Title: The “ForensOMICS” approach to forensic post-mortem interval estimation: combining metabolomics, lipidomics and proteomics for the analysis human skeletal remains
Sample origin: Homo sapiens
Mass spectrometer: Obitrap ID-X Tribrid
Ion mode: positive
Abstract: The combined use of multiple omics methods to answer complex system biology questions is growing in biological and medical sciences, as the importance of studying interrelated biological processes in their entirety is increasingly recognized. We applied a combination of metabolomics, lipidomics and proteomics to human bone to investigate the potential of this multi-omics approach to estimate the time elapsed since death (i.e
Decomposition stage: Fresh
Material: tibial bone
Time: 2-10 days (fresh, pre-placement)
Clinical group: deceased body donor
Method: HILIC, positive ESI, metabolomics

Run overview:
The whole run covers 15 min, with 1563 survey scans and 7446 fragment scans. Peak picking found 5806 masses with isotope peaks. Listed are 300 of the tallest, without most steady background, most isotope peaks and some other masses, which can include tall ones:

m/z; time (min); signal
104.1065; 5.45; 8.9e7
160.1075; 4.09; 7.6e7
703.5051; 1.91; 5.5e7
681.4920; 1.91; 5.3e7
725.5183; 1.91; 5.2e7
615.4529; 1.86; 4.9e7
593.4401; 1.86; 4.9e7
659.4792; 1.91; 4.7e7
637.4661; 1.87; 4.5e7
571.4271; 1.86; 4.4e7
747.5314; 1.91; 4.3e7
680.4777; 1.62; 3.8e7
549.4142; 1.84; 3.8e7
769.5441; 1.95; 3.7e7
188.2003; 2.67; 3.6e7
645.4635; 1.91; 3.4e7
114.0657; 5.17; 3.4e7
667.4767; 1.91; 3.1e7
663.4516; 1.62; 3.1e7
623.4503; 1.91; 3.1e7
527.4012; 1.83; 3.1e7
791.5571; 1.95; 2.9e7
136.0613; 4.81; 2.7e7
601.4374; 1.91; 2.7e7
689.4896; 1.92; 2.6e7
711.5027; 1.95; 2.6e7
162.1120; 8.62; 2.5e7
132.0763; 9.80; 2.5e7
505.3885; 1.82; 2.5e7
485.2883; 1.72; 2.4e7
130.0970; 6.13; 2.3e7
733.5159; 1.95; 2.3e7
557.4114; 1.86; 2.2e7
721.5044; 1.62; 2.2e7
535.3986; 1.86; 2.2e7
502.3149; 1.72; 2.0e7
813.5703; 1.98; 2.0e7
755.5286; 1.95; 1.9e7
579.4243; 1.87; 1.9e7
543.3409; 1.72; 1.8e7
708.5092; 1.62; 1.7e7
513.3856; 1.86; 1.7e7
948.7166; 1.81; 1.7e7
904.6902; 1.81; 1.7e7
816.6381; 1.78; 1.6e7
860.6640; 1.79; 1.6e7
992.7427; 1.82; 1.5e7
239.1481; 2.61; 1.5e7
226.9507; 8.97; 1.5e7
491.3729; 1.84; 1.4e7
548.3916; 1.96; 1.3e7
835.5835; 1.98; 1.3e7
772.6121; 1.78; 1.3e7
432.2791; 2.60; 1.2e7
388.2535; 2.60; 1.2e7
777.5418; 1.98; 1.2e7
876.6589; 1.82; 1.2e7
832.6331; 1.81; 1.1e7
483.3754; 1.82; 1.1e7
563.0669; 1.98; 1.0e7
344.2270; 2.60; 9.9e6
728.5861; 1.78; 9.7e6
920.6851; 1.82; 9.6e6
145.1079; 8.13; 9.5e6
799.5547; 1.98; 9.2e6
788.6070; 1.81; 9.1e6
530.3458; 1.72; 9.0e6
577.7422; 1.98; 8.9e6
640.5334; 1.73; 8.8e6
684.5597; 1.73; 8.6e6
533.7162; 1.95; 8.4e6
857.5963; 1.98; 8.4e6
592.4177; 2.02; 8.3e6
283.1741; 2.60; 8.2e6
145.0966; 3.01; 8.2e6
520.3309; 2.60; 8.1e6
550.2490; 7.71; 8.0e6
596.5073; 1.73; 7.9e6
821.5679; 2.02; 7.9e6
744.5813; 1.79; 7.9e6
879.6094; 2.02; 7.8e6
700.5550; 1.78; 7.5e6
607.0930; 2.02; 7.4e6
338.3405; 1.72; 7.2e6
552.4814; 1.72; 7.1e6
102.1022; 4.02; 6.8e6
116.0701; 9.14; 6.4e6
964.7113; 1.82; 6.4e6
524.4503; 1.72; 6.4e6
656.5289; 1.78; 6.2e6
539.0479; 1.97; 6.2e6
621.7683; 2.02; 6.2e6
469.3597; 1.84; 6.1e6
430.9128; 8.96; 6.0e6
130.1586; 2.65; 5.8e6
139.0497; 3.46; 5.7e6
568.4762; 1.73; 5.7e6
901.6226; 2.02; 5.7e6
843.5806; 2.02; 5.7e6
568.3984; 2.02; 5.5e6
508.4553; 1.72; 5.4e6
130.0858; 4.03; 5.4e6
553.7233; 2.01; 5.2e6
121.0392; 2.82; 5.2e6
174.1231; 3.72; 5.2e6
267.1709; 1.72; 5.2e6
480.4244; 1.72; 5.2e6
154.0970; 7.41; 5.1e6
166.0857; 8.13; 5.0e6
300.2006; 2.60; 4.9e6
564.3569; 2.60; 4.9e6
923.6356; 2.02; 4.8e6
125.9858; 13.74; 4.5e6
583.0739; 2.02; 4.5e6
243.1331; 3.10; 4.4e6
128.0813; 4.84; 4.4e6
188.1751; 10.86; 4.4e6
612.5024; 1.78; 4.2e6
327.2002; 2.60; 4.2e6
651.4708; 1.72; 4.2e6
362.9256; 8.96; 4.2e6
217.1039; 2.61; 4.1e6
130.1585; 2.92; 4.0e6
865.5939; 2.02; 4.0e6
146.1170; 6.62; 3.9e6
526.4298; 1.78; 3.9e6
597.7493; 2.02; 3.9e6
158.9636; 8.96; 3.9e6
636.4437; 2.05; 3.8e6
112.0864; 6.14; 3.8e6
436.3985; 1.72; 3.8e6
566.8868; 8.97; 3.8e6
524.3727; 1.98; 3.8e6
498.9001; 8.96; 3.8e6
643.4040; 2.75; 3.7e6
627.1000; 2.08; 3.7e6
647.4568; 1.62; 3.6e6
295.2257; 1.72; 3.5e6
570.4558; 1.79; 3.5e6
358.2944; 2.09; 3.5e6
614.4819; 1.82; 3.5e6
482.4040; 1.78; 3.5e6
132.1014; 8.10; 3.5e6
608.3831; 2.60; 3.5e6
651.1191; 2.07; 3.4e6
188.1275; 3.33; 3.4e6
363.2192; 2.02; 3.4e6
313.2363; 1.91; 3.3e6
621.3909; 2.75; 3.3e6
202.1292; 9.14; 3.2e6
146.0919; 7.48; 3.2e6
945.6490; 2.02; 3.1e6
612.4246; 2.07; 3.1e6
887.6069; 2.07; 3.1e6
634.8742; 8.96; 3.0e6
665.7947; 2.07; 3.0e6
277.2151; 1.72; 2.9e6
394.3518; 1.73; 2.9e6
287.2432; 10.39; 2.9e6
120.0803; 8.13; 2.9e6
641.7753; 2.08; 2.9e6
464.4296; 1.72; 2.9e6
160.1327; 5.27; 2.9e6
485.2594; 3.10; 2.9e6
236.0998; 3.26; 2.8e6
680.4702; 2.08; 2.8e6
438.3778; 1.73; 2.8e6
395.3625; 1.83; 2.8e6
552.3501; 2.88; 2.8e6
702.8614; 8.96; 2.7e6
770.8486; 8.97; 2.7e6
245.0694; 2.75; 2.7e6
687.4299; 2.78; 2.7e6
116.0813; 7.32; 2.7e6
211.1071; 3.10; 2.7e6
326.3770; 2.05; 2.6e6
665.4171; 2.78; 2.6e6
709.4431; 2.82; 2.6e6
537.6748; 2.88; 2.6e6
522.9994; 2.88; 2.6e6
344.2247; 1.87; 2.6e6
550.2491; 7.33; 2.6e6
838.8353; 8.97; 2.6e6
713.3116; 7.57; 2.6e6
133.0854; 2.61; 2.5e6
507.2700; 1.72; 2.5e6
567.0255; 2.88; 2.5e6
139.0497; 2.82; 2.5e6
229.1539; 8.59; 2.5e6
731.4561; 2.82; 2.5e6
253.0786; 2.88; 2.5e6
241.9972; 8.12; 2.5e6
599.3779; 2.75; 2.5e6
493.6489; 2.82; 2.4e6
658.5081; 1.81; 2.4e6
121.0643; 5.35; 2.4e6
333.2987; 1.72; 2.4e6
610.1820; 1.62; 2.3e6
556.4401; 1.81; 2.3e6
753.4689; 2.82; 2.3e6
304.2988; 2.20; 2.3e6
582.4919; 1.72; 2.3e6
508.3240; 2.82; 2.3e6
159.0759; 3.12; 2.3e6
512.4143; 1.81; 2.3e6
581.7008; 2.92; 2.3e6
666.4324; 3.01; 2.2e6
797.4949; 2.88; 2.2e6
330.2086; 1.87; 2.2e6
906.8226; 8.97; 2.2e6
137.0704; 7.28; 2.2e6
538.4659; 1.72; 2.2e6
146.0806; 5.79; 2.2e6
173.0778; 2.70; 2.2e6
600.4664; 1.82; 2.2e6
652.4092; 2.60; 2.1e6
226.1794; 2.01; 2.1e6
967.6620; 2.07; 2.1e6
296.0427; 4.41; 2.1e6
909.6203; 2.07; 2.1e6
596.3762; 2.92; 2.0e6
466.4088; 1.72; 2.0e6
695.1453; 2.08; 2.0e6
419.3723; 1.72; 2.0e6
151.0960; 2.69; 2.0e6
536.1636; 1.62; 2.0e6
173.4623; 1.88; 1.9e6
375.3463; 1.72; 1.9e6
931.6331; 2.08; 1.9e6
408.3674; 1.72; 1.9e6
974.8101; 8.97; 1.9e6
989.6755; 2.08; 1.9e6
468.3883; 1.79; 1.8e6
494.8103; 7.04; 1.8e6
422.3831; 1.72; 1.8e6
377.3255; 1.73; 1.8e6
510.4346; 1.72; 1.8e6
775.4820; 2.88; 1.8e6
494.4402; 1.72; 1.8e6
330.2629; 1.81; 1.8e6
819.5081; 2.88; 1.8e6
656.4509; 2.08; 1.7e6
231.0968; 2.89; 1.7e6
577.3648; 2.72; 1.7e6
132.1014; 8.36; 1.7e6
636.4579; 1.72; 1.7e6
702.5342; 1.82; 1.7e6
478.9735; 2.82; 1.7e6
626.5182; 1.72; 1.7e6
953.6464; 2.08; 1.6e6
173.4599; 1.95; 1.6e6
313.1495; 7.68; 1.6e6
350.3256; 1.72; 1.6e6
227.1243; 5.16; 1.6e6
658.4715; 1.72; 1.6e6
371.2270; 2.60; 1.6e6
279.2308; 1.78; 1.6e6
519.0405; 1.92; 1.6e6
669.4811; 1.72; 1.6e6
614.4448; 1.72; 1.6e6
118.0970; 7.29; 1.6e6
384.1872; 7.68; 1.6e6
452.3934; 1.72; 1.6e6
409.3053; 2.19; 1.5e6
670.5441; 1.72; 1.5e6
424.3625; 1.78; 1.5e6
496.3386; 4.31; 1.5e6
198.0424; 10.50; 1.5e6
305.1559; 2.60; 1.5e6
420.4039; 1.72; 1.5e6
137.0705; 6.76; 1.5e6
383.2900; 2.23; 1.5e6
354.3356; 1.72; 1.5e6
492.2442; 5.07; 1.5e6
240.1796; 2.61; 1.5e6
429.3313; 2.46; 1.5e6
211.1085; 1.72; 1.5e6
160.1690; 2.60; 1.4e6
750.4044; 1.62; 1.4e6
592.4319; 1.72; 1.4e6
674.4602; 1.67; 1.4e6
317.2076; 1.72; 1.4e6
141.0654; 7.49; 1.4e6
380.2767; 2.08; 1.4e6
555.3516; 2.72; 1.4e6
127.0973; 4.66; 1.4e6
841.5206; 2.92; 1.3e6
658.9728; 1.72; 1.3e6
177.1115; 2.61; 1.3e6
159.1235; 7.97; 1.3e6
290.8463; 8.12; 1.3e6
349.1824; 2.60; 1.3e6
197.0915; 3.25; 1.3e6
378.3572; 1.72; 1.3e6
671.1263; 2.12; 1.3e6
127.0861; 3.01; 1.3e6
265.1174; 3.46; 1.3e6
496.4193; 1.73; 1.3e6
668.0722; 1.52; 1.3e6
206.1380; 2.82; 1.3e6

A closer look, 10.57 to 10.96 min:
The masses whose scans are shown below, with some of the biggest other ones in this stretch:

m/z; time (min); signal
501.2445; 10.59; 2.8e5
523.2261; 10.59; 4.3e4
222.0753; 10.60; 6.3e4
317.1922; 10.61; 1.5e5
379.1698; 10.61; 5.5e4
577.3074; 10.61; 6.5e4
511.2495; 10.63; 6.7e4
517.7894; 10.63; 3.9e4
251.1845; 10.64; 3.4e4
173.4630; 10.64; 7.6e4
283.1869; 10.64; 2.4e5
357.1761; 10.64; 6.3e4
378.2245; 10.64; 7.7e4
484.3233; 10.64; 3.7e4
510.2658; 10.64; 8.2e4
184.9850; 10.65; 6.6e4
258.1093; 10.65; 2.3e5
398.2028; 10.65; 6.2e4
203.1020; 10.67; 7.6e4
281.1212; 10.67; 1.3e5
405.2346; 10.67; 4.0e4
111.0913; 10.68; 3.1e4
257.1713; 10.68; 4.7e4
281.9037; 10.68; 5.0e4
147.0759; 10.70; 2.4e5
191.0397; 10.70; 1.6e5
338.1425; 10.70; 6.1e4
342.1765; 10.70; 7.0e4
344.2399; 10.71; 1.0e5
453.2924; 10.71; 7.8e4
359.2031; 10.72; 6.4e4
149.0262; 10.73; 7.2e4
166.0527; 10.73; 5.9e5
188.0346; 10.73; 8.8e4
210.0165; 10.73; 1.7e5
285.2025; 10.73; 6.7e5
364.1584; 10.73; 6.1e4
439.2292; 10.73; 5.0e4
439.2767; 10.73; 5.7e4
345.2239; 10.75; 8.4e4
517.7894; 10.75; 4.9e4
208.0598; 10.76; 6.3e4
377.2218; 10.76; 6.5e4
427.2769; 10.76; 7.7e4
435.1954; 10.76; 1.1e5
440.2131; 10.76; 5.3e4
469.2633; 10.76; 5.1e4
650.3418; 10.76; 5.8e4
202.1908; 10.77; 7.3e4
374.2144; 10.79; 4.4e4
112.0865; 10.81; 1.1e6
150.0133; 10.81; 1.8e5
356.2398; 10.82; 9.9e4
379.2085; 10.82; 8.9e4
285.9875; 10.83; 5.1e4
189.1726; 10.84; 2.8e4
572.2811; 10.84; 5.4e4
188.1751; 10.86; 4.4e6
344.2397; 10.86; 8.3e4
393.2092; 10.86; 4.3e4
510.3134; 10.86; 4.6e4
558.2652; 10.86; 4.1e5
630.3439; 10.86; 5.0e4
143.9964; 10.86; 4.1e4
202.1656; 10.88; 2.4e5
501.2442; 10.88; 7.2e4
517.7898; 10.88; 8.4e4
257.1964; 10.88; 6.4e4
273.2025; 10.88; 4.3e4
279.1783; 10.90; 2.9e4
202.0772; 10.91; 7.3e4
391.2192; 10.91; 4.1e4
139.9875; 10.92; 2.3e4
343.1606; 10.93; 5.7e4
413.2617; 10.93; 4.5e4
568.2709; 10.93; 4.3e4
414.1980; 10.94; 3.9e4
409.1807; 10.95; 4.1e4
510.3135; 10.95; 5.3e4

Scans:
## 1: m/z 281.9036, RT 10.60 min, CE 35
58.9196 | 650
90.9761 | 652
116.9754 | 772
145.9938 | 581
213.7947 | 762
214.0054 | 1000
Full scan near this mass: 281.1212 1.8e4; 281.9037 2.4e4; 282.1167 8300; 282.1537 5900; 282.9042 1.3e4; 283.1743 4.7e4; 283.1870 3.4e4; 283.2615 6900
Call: Reads as inorganic or metal-containing ion. Confidence 0.65.

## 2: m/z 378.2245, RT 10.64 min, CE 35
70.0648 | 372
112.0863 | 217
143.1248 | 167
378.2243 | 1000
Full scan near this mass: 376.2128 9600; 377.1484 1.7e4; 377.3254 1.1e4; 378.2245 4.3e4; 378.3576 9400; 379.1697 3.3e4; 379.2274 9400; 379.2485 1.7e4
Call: Likely formula C17H27N7O3 ([M+H]+, ion C17H28N7O3+). This scan alone may not settle the call. Confidence 0.89.
Structure candidates for C17H27N7O3 [M+H]+, most likely first: N=C(N)NCCCC(N)C(=O)NCC(=O)NC(Cc1ccccc1)C(N)=O (in silico) 0.11; other 0.89

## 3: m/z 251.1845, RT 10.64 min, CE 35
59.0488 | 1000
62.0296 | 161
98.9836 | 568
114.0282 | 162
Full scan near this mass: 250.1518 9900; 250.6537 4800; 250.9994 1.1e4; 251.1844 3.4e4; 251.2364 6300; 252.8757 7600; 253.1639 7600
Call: Ion formula probably C12H27O5+. Confidence 0.74.
Structure candidates for C12H26O5 [M+H]+, most likely first: Tetrapropylene glycol, CC(O)COC(C)COC(C)COC(C)CO 0.40; other 0.60

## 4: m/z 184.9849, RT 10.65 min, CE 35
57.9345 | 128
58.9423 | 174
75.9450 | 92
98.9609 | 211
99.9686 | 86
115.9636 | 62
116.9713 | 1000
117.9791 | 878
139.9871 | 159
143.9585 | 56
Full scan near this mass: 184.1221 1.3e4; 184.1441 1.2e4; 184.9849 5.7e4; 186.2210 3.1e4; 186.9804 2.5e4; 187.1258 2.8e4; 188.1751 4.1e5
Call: Reads as inorganic or metal-containing ion. Confidence 0.80.

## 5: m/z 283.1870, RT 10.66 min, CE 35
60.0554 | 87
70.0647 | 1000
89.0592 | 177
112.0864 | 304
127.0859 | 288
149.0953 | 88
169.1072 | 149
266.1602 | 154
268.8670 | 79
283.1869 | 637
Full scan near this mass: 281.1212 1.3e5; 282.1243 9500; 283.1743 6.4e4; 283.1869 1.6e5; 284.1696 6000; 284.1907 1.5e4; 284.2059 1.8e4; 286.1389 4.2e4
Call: Mass differences fit NH3 to 266.1602. Fragments: 266.1602 C12H20N5O2+, 169.1072 C7H13N4O+, 127.0859 C6H11N2O+, 112.0864 C5H10N3+, 70.0647 C4H8N+. Likely formula C12H22N6O2 ([M+H]+, ion C12H23N6O2+). Confidence 0.84. Class: Carboxylic acids and derivatives.

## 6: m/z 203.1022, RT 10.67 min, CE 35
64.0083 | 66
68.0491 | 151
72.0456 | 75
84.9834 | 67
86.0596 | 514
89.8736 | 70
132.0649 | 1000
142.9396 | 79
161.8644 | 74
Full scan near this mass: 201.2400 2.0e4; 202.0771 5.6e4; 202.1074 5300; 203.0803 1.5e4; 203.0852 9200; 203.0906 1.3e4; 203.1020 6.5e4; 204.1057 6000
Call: Fragments: 132.0649 C5H10NO3+, 86.0596 C4H8NO+, 68.0491 C4H6N+. Likely H-Ala-Hyp-OH, CC(N)C(=O)N1CC(O)CC1C(=O)O or a close isomer (C8H14N2O4, [M+H]+). Confidence 0.71. Class: Carboxylic acids and derivatives.

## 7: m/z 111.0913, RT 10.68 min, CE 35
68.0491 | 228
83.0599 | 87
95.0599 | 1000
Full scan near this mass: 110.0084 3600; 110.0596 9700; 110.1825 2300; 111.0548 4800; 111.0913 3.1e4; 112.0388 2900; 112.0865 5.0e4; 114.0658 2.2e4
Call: Fragment formulas: 95.0599 C5H7N2+, 83.0599 C4H7N2+, 68.0491 C4H6N+. Ion formula C6H11N2+; adduct and structure open. Confidence 1.00.

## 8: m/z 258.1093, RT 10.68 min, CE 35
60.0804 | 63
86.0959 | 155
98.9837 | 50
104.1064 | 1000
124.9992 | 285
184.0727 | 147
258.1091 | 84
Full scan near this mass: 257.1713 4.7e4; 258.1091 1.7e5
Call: Losses: C3H6O2 (methyl acetate or propionic acid) to 184.0727. Characteristic ions: 184.0727 phosphocholine head group, 104.1064 choline, 60.0804 protonated trimethylamine. Glycero-3-phosphocholine, C8H20NO6P, [M+H]+, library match (level 2). SMILES C[N+](C)(C)CCOP(=O)([O-])OCC(O)CO

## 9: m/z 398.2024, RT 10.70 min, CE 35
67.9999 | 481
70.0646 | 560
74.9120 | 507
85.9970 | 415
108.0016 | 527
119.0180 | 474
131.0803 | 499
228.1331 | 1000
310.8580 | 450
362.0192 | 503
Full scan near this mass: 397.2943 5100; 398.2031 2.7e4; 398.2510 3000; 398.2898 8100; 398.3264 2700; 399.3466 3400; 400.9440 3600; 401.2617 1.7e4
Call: Likely formula C17H27N5O6 ([M+H]+, ion C17H28N5O6+). Confidence 0.91. Class: Carboxylic acids and derivatives. This scan alone may not settle the call.

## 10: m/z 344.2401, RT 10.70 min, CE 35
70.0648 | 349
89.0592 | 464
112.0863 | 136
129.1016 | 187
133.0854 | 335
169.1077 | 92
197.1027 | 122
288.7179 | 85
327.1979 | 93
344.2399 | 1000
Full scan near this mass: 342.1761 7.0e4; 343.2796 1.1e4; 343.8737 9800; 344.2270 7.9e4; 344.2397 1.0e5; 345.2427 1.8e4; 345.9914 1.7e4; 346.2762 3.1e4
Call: No annotation.

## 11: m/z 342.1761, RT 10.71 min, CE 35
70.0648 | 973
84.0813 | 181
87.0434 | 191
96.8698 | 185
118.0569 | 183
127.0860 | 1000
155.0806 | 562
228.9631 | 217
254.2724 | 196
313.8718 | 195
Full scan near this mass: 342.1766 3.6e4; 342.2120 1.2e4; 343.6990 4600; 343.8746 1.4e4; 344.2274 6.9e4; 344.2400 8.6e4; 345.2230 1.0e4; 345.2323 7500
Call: Ion formula probably C14H24N5O5+. Another ion of the same compound would help confirm this. Confidence 0.54.

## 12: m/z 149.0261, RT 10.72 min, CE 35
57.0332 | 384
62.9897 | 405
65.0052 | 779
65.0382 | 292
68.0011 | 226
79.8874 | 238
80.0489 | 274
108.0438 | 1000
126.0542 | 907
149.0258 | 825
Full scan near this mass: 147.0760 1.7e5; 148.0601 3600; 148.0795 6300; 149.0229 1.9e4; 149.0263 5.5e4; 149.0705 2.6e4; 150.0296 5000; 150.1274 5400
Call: Ion formula probably C5H9O3S+. Another ion of the same compound would help confirm this.

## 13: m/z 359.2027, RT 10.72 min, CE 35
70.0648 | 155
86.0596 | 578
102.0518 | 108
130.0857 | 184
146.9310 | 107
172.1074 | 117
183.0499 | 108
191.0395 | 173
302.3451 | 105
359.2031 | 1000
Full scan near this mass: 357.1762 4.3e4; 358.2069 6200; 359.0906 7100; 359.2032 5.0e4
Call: Not annotated.

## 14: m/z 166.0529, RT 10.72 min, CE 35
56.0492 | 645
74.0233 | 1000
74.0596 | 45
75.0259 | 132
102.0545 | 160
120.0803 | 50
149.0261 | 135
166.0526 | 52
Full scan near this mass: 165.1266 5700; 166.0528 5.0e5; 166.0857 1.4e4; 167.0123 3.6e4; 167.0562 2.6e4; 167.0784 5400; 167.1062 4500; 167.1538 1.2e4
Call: Neutral losses: H3N (ammonia) to 149.0261. Neutral formula C5H11NO3S ([M+H]+); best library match Methionine sulfoxide, SMILES CS(=O)CCC(N)C(=O)O. Class: Organic acids and derivatives / Carboxylic acids and derivatives.

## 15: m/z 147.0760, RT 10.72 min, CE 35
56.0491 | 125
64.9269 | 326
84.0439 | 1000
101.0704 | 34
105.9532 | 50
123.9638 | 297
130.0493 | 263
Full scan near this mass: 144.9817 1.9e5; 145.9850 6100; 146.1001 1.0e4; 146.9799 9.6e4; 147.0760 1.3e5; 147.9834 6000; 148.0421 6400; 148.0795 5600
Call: Mass differences fit NH3 to 130.0493. Fragments: 130.0493 C5H8NO3+, 84.0439 C4H6NO+, 56.0491 C3H6N+. Likely Glutamine, NC(=O)CCC(N)C(=O)O (C5H10N2O3, [M+H]+). Confidence 0.90. Class: Carboxylic acids and derivatives.
Structure candidates for C5H10N2O3 [M+H]+, most likely first: Glutamine, NC(=O)CCC(N)C(=O)O 0.90; other 0.10

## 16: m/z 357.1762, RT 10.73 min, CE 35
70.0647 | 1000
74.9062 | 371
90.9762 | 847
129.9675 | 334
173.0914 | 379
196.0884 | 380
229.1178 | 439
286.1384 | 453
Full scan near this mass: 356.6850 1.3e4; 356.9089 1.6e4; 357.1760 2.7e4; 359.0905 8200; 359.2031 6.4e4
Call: Likely formula C15H24N4O6 ([M+H]+, ion C15H25N4O6+). Confidence 0.92. Class: Polypeptides. This scan alone may not settle the call. The spectrum may be mixed.

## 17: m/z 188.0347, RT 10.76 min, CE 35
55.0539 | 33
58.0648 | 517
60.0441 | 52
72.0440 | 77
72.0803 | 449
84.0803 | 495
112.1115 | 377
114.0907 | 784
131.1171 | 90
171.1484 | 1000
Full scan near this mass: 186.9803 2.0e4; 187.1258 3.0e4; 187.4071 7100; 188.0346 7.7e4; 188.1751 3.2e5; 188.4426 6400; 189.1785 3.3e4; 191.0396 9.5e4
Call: Comes out with scan 14, and the two masses fit one molecule, C5H11NO3S, as [M+H]+ there and [M+Na]+ here. That would make the ion C5H11NNaO3S+.

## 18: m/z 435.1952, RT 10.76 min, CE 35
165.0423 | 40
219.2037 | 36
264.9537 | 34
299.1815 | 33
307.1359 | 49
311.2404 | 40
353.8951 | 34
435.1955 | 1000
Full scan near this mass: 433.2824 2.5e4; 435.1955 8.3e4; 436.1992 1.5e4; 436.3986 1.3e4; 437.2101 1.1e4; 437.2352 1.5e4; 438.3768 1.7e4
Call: Ion formula probably C17H28N6NaO6+. Another ion of the same compound would help confirm this.

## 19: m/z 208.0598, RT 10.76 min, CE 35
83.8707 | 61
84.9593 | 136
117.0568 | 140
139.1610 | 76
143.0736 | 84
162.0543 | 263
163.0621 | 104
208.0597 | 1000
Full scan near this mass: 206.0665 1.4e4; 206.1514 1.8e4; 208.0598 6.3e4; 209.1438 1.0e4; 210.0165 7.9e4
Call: Mass differences fit CH2O2 to 162.0543. Ion formula probably C10H10NO4+. Confidence 0.85.
Structure candidates for C10H9NO4 [M+H]+, most likely first: 6,8-dihydroxy-3,4-dihydroisoquinoline-3-carboxylic acid, O=C(O)C1Cc2cc(O)cc(O)c2C=N1 0.17; 2-(5,6-dihydroxy-1H-indol-4-yl)acetic acid, O=C(O)Cc1c(O)c(O)cc2[nH]ccc12 0.06; JS-1, O=C(O)C1Cc2cc(O)c(O)cc2C=N1 0.03; other 0.74

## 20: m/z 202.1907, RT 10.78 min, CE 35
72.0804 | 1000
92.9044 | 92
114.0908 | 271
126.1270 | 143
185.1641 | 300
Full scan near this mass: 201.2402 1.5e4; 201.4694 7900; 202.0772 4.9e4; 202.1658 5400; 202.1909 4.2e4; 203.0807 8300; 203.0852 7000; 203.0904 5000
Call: Likely N-[4-(4-aminobutylamino)butyl]acetamide, CC(=O)NCCCCNCCCCN (C10H23N3O, [M+H]+). Confidence 0.76. Class: Carboximidic acids and derivatives. The spectrum may be mixed.
Structure candidates for C10H23N3O [M+H]+, most likely first: N-[4-(4-aminobutylamino)butyl]acetamide, CC(=O)NCCCCNCCCCN 0.76; other 0.24

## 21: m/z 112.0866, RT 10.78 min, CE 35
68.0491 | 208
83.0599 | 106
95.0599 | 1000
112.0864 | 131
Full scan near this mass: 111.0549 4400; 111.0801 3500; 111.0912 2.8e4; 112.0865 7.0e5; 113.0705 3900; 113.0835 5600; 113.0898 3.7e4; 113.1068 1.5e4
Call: The precursor loses H3N (ammonia) to 95.0599. Neutral formula C5H9N3 ([M+H]+); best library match Histamine, SMILES NCCc1c[nH]cn1.

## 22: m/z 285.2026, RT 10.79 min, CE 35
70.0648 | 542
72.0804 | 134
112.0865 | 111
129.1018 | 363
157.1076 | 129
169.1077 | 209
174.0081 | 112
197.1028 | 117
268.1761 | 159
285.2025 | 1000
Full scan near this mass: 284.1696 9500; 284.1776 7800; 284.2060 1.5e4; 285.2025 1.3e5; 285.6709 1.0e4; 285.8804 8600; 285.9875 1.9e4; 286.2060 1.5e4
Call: Assigned product ions: 268.1761 C12H22N5O2+, 169.1077 C7H13N4O+, 129.1018 C6H13N2O+, 70.0648 C4H8N+. Likely formula C12H24N6O2 ([M+H]+, ion C12H25N6O2+). Confidence 0.97. Class: Carboxylic acids and derivatives.
Structure candidates for C12H24N6O2 [M+H]+, most likely first: NC(N)=NCCCC(N)C(=O)NCC(=O)N1CCCC1 (in silico) 0.22; other 0.78

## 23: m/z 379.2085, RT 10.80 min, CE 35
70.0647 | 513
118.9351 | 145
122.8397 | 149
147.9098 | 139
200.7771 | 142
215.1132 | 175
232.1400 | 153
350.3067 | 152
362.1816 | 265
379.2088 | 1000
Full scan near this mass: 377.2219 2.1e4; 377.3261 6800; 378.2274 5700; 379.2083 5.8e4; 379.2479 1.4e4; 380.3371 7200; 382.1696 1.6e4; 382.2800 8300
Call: Mass differences fit NH3 to 362.1816. Ion formula C17H27N6O4+; adduct and structure open. This scan alone may not settle the call.

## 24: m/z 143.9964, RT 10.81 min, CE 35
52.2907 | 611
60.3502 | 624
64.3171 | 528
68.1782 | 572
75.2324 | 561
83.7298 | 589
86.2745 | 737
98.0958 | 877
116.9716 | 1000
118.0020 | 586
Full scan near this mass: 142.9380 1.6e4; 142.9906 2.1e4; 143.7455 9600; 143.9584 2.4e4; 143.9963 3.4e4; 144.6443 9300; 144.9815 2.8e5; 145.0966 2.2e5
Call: Reads as inorganic or metal-containing ion. This scan alone may not settle the call. Confidence 0.78. The spectrum may be mixed.

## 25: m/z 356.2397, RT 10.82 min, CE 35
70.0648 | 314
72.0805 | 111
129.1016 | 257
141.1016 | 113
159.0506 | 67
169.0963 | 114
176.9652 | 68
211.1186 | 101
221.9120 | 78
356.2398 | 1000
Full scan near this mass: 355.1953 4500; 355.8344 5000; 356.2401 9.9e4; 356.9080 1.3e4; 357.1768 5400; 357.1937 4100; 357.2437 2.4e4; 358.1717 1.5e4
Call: No annotation.

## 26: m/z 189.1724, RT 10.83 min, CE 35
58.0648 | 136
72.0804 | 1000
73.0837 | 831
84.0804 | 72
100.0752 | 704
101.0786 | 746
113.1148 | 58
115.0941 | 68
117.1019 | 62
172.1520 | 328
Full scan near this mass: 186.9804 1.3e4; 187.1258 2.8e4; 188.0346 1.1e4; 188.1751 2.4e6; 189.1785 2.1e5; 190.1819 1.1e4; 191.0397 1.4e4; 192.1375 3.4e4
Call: No annotation. The spectrum may be mixed.

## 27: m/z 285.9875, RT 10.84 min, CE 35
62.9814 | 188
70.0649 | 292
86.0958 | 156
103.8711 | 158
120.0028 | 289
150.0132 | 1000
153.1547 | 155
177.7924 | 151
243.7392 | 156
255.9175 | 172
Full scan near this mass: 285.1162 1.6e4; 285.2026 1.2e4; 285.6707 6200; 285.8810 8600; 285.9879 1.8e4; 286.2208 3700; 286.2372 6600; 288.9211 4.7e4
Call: Not annotated. The spectrum may be mixed.

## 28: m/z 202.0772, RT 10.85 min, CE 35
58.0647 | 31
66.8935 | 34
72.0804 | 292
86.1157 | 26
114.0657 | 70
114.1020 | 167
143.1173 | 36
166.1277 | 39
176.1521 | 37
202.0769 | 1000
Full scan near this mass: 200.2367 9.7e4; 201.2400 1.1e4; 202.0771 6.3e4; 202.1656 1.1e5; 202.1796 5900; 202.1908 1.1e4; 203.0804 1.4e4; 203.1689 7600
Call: Unknown. The spectrum may be mixed.

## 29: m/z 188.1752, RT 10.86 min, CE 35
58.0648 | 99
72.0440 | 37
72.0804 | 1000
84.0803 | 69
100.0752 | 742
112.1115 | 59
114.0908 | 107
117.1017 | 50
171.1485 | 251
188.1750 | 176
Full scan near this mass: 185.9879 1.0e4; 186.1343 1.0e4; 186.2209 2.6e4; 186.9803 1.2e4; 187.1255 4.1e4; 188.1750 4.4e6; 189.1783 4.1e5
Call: Assigned product ions: 100.0752 C5H10NO+, 72.0804 C4H10N+. Level 2: N1-Acetylspermidine | C9H21N3O | [M+H]+ | CC(=O)NCCCNCCCCN. Compound class: Organic acids and derivatives > Carboximidic acids and derivatives.

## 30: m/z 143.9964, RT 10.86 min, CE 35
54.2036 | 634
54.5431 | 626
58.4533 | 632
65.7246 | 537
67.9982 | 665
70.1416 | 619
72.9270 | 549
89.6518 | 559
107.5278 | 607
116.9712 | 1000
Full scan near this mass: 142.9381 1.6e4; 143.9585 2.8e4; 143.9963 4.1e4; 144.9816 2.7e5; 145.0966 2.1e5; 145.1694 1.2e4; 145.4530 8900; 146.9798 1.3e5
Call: Reads as inorganic or metal-containing ion. This scan alone may not settle the call. Confidence 0.78.

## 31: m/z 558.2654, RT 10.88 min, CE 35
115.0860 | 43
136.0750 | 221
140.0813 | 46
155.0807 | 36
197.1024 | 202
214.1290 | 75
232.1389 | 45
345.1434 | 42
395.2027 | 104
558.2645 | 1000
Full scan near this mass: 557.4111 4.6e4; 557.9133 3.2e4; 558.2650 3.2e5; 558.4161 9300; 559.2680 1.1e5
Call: Likely formula C26H35N7O7 ([M+H]+, ion C26H36N7O7+). Confidence 0.96. Class: Polypeptides.
Structure candidates for C26H35N7O7 [M+H]+, most likely first: N=C(N)NCCCC(NC(=O)CN)C(=O)NC(Cc1ccc(O)cc1)C(=O)NC(Cc1ccc(O)cc1)C(=O)O (in silico) 0.13; other 0.87

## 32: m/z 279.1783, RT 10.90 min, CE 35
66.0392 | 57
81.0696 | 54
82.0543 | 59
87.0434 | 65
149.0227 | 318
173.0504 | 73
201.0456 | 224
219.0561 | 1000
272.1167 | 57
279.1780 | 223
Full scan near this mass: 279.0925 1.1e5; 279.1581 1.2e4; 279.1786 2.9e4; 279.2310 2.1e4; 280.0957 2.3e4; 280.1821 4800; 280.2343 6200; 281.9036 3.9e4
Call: Ion formula C12H24N4NaO2+; adduct and structure open. Another ion of the same compound would help confirm this. The spectrum may be mixed.

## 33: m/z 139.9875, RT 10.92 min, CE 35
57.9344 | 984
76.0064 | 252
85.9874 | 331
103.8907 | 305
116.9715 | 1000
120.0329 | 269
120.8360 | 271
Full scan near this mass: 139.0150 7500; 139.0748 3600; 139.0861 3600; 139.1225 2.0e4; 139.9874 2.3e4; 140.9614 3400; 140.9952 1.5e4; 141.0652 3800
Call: Reads as inorganic or metal-containing ion. Confidence 0.65.

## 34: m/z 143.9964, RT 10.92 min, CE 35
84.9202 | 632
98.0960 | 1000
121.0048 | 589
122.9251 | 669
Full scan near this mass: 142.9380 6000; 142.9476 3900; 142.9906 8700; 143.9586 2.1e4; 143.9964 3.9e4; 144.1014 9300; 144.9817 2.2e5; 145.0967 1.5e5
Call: Reads as inorganic or metal-containing ion. This scan alone may not settle the call. Confidence 0.78.

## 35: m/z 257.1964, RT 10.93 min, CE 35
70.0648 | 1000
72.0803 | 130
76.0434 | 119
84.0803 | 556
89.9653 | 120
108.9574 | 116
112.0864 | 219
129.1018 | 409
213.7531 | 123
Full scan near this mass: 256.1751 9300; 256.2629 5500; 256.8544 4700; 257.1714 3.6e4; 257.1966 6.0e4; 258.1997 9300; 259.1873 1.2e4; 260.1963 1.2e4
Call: Peaks explained: 129.1018 C6H13N2O+, 112.0864 C5H10N3+, 84.0803 C5H10N+, 70.0648 C4H8N+. Likely formula C12H24N4O2 ([M+H]+, ion C12H25N4O2+). Confidence 0.88.
Structure candidates for C12H24N4O2 [M+H]+, most likely first: CNC(=O)C(CCCCN)NC(=O)C1CCCN1 (in silico) 0.16; other 0.84

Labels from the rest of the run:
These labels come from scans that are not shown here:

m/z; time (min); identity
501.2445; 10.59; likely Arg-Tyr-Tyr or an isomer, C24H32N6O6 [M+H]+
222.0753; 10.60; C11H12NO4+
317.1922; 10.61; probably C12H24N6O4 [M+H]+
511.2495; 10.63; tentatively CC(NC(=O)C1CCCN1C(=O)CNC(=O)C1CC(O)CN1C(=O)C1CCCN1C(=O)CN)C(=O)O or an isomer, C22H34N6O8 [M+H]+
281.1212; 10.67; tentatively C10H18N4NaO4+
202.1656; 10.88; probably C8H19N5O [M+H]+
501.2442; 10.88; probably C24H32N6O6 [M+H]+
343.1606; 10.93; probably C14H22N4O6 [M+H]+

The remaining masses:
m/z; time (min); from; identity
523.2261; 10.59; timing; probably [M+Na]+ of the molecule that gives 501.2445 (likely Arg-Tyr-Tyr or an isomer)
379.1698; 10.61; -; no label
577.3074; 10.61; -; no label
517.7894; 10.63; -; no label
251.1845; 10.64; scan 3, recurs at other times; tentatively C12H27O5+ (perhaps background, or a peak's tail)
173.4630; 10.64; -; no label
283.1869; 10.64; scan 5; probably C12H22N6O2 [M+H]+
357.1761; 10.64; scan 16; probably C15H24N4O6 [M+H]+ (the spectrum may be mixed)
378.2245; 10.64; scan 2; probably C17H27N7O3 [M+H]+
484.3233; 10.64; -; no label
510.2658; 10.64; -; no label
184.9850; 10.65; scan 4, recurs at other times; probably an inorganic or metal-containing ion (perhaps background, or a peak's tail)
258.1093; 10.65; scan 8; putatively Glycero-3-phosphocholine, C8H20NO6P [M+H]+
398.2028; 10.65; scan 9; probably C17H27N5O6 [M+H]+
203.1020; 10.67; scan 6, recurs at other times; likely H-Ala-Hyp-OH or an isomer, C8H14N2O4 [M+H]+ (perhaps background, or a peak's tail)
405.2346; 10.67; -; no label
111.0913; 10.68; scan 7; C6H11N2+
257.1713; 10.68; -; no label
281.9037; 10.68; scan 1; probably an inorganic or metal-containing ion
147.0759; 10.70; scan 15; likely Glutamine, C5H10N2O3 [M+H]+
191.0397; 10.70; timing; probably [M+2Na-H]+ of the molecule that gives 147.0759 (likely Glutamine)
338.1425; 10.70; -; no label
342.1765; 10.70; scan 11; tentatively C14H24N5O5+
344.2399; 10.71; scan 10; no label
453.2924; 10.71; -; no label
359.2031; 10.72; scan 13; no label
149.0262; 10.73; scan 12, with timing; probably [M+H-NH3]+ of the molecule that gives 166.0527 (putatively Methionine sulfoxide)
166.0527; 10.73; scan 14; putatively Methionine sulfoxide, C5H11NO3S [M+H]+
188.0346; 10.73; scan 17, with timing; probably [M+Na]+ of the molecule that gives 166.0527 (putatively Methionine sulfoxide)
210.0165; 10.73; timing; probably [M+2Na-H]+ of the molecule that gives 166.0527 (putatively Methionine sulfoxide)
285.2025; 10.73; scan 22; probably C12H24N6O2 [M+H]+
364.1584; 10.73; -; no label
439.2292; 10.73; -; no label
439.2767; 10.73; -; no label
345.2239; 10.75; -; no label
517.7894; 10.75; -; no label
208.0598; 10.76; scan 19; tentatively C10H10NO4+
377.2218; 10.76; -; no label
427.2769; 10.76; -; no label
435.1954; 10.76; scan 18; tentatively C17H28N6NaO6+
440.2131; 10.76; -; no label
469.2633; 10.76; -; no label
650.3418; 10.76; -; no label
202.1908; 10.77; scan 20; likely N-[4-(4-aminobutylamino)butyl]acetamide, C10H23N3O [M+H]+ (the spectrum may be mixed)
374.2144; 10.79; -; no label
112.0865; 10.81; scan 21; putatively Histamine, C5H9N3 [M+H]+
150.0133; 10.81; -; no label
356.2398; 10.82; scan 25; no label
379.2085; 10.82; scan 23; probably C17H27N6O4+
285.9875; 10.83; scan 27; no label
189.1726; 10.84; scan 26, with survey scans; probably an isotope peak of 188.1751
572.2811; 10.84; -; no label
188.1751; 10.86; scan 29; putatively N1-Acetylspermidine, C9H21N3O [M+H]+
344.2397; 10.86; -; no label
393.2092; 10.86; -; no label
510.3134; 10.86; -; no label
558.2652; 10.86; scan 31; probably C26H35N7O7 [M+H]+
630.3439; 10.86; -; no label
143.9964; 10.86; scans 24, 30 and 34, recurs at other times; probably an inorganic or metal-containing ion (perhaps background, or a peak's tail)
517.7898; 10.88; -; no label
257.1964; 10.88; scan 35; probably C12H24N4O2 [M+H]+
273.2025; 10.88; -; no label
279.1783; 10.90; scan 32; probably C12H24N4NaO2+ (the spectrum may be mixed)
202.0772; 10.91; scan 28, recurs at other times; no label (perhaps background, or a peak's tail)
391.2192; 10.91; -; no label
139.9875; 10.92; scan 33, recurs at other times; probably an inorganic or metal-containing ion (perhaps background, or a peak's tail)
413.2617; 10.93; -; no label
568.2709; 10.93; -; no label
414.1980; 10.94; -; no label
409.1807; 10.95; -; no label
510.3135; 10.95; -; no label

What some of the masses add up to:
- At 10.59 min, 2 masses probably come from one molecule, likely Arg-Tyr-Tyr or an isomer (C24H32N6O6): 501.2445 [M+H]+ and 523.2261 [M+Na]+.
- At 10.70 min, 2 masses probably come from one molecule, likely Glutamine (C5H10N2O3): 147.0759 [M+H]+ and 191.0397 [M+2Na-H]+.
- At 10.73 min, 4 masses probably come from one molecule, putatively Methionine sulfoxide (C5H11NO3S): 166.0527 [M+H]+, 188.0346 [M+Na]+, 210.0165 [M+2Na-H]+ and 149.0262 [M+H-NH3]+.